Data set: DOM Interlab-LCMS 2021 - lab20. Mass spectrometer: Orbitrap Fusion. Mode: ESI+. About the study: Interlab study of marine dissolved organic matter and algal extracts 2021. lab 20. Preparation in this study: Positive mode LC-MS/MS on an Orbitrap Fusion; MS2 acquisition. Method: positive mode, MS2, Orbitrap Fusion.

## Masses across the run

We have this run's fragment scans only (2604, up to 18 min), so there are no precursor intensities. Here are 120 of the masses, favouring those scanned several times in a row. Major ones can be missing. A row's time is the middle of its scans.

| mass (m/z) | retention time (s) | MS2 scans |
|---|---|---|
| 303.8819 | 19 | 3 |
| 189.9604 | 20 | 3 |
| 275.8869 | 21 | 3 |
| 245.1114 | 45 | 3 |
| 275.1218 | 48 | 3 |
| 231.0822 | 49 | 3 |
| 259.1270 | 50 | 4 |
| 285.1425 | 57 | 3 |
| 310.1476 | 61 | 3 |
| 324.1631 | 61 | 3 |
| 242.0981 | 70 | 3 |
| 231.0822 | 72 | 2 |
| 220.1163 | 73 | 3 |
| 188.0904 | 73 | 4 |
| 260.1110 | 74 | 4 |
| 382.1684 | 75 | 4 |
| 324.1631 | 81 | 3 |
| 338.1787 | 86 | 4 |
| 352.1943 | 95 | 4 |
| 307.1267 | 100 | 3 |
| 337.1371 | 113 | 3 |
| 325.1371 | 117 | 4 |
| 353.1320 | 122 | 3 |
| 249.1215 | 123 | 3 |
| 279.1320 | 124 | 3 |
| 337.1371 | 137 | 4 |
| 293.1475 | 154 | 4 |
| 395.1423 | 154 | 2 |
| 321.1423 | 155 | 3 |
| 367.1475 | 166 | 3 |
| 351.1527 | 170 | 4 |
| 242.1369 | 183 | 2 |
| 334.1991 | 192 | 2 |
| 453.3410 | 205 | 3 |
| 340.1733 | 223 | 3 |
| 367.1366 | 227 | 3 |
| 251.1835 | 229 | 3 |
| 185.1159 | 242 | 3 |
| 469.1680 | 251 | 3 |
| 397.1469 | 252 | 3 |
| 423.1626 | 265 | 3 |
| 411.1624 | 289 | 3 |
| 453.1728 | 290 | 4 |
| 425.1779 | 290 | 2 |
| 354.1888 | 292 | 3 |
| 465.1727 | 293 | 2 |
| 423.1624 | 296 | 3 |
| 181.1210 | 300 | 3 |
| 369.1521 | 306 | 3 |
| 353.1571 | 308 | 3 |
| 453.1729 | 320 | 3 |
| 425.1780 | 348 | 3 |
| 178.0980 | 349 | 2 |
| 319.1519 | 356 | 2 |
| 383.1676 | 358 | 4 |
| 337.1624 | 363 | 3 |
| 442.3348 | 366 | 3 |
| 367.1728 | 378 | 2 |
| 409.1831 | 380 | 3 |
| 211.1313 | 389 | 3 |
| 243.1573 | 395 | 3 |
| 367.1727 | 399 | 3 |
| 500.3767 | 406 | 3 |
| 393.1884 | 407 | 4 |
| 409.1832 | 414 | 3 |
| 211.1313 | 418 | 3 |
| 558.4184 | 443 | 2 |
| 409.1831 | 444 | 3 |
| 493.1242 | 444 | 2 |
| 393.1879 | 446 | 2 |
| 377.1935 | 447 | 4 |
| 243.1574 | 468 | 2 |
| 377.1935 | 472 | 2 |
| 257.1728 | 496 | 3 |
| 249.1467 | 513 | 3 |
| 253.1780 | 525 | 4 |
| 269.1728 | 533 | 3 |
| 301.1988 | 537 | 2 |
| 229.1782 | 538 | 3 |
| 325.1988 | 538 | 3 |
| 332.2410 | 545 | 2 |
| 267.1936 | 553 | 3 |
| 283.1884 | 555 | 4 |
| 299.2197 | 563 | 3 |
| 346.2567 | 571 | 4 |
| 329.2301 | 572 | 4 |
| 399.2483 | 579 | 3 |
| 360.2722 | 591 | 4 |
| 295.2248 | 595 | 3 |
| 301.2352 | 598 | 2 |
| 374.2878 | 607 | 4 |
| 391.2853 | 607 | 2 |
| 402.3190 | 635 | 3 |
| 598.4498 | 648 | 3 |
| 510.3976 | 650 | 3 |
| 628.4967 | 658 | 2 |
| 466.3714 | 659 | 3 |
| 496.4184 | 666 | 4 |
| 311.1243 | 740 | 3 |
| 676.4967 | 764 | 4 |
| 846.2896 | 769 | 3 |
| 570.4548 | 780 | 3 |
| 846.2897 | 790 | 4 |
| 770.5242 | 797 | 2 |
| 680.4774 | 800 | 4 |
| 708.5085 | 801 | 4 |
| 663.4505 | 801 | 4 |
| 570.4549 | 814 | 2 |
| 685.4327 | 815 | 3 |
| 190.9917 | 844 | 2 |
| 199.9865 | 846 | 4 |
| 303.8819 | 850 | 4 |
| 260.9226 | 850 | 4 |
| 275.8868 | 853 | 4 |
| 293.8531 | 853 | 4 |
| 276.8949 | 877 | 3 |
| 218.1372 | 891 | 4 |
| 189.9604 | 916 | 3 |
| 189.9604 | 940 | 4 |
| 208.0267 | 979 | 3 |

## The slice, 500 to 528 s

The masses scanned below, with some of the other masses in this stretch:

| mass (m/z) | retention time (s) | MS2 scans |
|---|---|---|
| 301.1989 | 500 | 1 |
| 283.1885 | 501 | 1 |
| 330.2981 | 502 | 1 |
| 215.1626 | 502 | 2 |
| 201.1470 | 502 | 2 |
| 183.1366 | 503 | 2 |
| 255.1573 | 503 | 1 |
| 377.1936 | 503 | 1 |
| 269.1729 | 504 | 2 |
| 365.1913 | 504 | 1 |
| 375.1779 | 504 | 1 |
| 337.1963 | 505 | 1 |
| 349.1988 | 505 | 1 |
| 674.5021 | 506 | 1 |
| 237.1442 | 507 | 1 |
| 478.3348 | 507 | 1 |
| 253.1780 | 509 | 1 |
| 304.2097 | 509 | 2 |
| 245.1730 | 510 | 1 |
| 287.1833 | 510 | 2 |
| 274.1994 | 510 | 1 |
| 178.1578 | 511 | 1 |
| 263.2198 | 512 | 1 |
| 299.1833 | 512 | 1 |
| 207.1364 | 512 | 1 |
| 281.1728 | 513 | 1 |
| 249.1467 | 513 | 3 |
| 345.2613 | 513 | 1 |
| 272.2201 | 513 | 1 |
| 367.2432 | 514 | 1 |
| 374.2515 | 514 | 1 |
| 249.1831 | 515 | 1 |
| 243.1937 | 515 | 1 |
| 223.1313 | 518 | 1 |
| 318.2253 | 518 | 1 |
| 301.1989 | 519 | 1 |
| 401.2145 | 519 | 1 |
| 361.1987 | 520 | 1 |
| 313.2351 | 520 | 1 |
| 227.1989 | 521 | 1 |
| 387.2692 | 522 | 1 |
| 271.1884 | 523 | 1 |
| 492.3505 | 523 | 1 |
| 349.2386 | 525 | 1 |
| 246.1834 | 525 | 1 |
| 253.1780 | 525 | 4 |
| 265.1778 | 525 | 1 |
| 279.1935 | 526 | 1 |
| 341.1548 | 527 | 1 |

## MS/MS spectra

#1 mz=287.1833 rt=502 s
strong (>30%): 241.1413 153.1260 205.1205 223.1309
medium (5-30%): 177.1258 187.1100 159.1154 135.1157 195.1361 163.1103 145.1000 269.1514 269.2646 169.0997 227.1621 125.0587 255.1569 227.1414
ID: Ion C15H27O5+, likely [M+H]+ of C15H26O5; structure open.

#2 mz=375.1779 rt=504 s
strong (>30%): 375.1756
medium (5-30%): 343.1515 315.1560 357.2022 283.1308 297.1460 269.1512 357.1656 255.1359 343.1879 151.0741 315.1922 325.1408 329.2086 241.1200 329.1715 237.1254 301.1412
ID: The ion is C21H27O6+.

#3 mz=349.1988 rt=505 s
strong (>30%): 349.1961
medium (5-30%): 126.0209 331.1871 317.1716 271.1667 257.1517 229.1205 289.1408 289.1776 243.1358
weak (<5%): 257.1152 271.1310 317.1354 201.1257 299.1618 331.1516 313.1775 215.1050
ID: Neutral losses: H2O to 331.1871, CH4O to 317.1716, 2 H2O to 313.1775, C2H4O2 to 289.1776. Ion C20H29O5+, likely [M+H]+ of C20H28O5; structure open.

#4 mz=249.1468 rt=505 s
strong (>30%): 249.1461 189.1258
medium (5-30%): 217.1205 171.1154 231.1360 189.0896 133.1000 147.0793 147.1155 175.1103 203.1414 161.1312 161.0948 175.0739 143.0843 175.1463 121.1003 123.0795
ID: The ion is C15H21O3+.

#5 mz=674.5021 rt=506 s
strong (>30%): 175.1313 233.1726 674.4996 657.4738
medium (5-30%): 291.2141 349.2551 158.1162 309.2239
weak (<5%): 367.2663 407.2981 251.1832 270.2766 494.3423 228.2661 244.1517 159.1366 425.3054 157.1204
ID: Neutral losses: NH3 to 657.4738. [M+NH4]+ of C33H68O12; a weak lead is PPG (11), CC(O)COC(C)COC(C)COC(C)COC(C)COC(C)COC(C)COC(C)COC(C)COC(C)COC(C)CO or something close to it.
Candidates for C33H68O12 [M+NH4]+, with the chance of each: 28% PPG (11), CC(O)COC(C)COC(C)COC(C)COC(C)COC(C)COC(C)COC(C)COC(C)COC(C)COC(C)CO | 72% not listed

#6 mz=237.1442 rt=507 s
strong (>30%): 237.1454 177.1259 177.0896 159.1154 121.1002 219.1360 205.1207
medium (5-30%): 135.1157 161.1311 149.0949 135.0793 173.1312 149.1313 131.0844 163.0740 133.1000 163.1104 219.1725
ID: Best ion formula, uncertain: C12H22NaO3+.

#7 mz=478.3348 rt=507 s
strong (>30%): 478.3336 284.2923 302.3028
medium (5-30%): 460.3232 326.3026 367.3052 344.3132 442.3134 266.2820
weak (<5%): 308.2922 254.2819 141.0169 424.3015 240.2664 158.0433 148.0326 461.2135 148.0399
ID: Ion C24H48NO8+, likely [M+H]+ of C24H47NO8; structure open.

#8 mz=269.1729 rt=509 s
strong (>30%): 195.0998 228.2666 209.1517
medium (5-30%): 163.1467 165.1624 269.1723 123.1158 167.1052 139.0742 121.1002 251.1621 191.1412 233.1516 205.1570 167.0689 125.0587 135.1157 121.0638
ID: Ion C15H25O4+, likely [M+H]+ of C15H24O4; structure open.

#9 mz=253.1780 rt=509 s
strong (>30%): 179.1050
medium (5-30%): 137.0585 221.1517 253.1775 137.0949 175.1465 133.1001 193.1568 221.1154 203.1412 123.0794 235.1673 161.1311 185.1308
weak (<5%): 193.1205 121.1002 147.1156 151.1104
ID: The ion is C15H25O3+.

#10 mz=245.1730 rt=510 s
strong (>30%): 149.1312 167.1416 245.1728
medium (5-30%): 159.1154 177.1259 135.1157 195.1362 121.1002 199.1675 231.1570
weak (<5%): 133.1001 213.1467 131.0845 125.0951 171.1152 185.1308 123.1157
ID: [M+H]+ of C13H24O4; a weak lead is 12-methoxy-12-oxododecanoic acid, COC(=O)CCCCCCCCCCC(=O)O or something close to it.
Candidates for C13H24O4 [M+H]+, with the chance of each: 29% 12-methoxy-12-oxododecanoic acid, COC(=O)CCCCCCCCCCC(=O)O | 7% Brassylic acid, O=C(O)CCCCCCCCCCCC(=O)O | 64% not listed

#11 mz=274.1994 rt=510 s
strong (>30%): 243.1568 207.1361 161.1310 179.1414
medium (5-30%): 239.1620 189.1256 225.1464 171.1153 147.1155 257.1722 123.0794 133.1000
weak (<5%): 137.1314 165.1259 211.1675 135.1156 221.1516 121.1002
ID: The ion is C14H28NO4+.

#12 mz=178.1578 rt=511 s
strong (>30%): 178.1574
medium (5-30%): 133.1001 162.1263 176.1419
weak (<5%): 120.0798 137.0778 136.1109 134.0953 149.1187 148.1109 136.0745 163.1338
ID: Ion C12H20N+, likely [M+H]+ of C12H19N; structure open. Likely class: Benzene and substituted derivatives.
Candidates for C12H19N [M+H]+, with the chance of each: 31% 2,6-Diisopropylaniline, CC(C)c1cccc(C(C)C)c1N | 69% not listed

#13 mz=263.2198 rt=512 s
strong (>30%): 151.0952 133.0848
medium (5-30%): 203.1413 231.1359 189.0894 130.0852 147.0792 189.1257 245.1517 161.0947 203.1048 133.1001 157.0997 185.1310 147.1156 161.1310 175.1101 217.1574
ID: Best ion formula, uncertain: C14H31O4+.

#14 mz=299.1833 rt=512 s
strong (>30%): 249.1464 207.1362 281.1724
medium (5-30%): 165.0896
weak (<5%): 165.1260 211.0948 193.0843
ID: The ion is C16H27O5+.

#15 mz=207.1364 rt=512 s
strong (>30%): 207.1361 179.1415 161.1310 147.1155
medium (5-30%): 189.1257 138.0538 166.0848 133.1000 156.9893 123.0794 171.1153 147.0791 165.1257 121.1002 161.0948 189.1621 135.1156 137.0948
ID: The ion is C13H19O2+.

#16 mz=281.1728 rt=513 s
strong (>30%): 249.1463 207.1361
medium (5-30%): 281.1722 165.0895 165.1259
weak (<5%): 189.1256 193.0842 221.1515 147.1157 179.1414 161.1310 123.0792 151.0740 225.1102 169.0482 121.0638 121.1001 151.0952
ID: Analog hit: Methyl jasmonate | CCC=CCC1C(=O)CCC1CC(=O)OC | [M+H]+ | delta +56.0262 | +C3H4O. 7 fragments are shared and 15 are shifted. Likely C16H24O4, observed as [M+H]+. The formula is firmer than the structure.

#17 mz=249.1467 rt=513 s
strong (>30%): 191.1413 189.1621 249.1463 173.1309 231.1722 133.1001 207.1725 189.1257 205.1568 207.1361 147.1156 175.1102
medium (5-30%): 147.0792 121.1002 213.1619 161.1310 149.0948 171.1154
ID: The ion is C15H21O3+.

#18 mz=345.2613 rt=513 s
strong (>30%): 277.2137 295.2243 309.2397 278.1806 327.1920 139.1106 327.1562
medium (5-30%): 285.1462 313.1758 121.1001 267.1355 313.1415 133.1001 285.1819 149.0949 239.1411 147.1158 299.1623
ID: Neutral losses: 2 H2O to 309.2397. Ion C19H37O5+, likely [M+H]+ of C19H36O5; structure open.

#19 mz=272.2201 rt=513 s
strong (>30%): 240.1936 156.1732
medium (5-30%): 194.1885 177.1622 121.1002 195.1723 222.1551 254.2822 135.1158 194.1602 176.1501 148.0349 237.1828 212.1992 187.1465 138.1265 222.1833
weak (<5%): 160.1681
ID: Neutral losses: CH4O to 240.1936. Best ion formula, uncertain: C15H30NO3+. Another ion of the same compound would help confirm this.

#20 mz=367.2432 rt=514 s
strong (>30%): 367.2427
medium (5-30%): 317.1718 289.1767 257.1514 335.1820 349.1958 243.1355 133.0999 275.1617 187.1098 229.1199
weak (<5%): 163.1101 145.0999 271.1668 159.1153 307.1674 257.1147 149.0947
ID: Elutes with scan 18, and the two masses fit one molecule, C19H36O5, as [M+H]+ there and [M+Na]+ here. The ion is then C19H36NaO5+.

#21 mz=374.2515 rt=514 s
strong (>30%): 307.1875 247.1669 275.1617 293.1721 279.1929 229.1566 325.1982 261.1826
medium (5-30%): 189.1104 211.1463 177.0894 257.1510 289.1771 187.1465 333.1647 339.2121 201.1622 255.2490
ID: [M+NH4]+ of C19H32O6; a weak lead is dimethyl 6,12-dioxoheptadecanedioate, COC(=O)CCCCC(=O)CCCCCC(=O)CCCCC(=O)OC or something close to it.

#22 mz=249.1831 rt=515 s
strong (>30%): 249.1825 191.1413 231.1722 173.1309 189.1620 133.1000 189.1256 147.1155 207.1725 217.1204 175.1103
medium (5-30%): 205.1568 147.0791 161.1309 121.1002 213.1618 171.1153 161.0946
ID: The ion is C16H25O2+.

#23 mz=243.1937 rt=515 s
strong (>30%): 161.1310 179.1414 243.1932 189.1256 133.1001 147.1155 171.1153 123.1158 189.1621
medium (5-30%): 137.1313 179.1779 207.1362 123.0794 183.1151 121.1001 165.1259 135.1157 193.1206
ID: Neutral losses: 3 H2O to 189.1621, CH2O2 + H2O to 179.1779. Ion C14H27O3+, likely [M+H]+ of C14H26O3; structure open.

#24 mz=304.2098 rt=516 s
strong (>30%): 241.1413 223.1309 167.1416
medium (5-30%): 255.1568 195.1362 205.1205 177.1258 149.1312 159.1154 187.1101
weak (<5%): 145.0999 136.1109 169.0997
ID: This mass peaks at the same time as that of scan 1, and the two masses fit one molecule, C15H26O5, as [M+H]+ there and [M+NH4]+ here. That would make the ion C15H30NO5+.

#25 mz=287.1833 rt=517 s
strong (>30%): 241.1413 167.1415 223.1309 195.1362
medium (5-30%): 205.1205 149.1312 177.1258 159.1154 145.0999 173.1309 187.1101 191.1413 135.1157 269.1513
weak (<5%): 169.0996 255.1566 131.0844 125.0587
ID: Ion C15H27O5+, likely [M+H]+ of C15H26O5; structure open.

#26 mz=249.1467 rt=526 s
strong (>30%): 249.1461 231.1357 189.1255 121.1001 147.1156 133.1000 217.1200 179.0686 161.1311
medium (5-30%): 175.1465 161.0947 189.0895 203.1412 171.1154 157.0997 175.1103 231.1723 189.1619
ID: Ion C15H21O3+, likely [M+H]+ of C15H20O3; structure open.
Candidates for C15H20O3 [M+H]+, with the chance of each: 45% Terrecyclic Acid, C=C1C(=O)CC2C3CCC(C(=O)O)C12CC3(C)C | 5% Eremofortin B, C=C(C)C1CC2(C)C(=CC1=O)C1OC1C(O)C2C | 50% not listed

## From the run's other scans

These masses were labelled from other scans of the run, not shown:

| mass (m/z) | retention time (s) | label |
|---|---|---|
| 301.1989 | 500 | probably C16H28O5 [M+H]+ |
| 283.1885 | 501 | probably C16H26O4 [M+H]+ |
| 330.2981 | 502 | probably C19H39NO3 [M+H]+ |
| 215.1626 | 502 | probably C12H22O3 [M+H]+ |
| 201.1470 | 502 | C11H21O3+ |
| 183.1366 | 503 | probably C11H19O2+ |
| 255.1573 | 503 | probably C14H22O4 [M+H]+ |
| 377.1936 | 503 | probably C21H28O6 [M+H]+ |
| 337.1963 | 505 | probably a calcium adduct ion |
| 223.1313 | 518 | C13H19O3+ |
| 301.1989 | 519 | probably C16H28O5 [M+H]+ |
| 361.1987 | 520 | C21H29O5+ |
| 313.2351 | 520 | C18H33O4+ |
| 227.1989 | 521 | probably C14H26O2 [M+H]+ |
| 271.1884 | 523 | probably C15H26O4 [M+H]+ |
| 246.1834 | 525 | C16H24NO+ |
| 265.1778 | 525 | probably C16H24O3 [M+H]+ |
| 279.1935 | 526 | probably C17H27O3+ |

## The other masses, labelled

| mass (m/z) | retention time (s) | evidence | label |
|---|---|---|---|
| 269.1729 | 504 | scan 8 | probably C15H24O4 [M+H]+ |
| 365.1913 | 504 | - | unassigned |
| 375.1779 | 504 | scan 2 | C21H27O6+ |
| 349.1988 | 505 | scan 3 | probably C20H28O5 [M+H]+ |
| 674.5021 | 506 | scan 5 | tentatively PPG (11) or an isomer, C33H68O12 [M+NH4]+, usually a lab contaminant |
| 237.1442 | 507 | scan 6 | tentatively C12H22NaO3+ |
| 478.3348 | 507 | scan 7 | probably C24H47NO8 [M+H]+ |
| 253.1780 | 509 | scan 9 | C15H25O3+ |
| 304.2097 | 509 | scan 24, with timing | probably [M+NH4]+ of the molecule that gives 287.1833 (C15H26O5) |
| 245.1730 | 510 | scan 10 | tentatively 12-methoxy-12-oxododecanoic acid or an isomer, C13H24O4 [M+H]+ |
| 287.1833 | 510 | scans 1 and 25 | probably C15H26O5 [M+H]+ |
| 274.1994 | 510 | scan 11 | C14H28NO4+ |
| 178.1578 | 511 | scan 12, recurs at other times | probably C12H19N [M+H]+ (perhaps background, or a peak's tail) |
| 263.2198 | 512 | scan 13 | tentatively C14H31O4+ |
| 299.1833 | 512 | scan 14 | C16H27O5+ |
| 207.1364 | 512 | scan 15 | C13H19O2+ |
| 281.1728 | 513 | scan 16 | probably C16H24O4 [M+H]+ |
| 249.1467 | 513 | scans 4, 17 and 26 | probably C15H20O3 [M+H]+ |
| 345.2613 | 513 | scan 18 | probably C19H36O5 [M+H]+ |
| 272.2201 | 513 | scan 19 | tentatively C15H30NO3+ |
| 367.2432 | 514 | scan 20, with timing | probably [M+Na]+ of the molecule that gives 345.2613 (C19H36O5) |
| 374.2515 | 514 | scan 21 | tentatively dimethyl 6,12-dioxoheptadecanedioate or an isomer, C19H32O6 [M+NH4]+ |
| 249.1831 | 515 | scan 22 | C16H25O2+ |
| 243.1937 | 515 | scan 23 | probably C14H26O3 [M+H]+ |
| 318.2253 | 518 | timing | probably [M+NH4]+ of the molecule that gives 301.1989 (C16H28O5) |
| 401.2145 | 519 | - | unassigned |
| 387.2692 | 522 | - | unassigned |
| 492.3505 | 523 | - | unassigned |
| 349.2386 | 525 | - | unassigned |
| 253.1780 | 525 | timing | probably [M+H-H2O]+ of the molecule that gives 271.1884 (C15H26O4) |
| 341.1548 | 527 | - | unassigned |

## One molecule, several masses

- At 510 s, 2 masses probably come from one molecule, C15H26O5: 287.1833 [M+H]+ and 304.2097 [M+NH4]+.
- At 513 s, 2 masses probably come from one molecule, C19H36O5: 345.2613 [M+H]+ and 367.2432 [M+Na]+.
- At 519 s, 2 masses probably come from one molecule, C16H28O5: 301.1989 [M+H]+ and 318.2253 [M+NH4]+.
- At 523 s, 2 masses probably come from one molecule, C15H26O4: 271.1884 [M+H]+ and 253.1780 [M+H-H2O]+.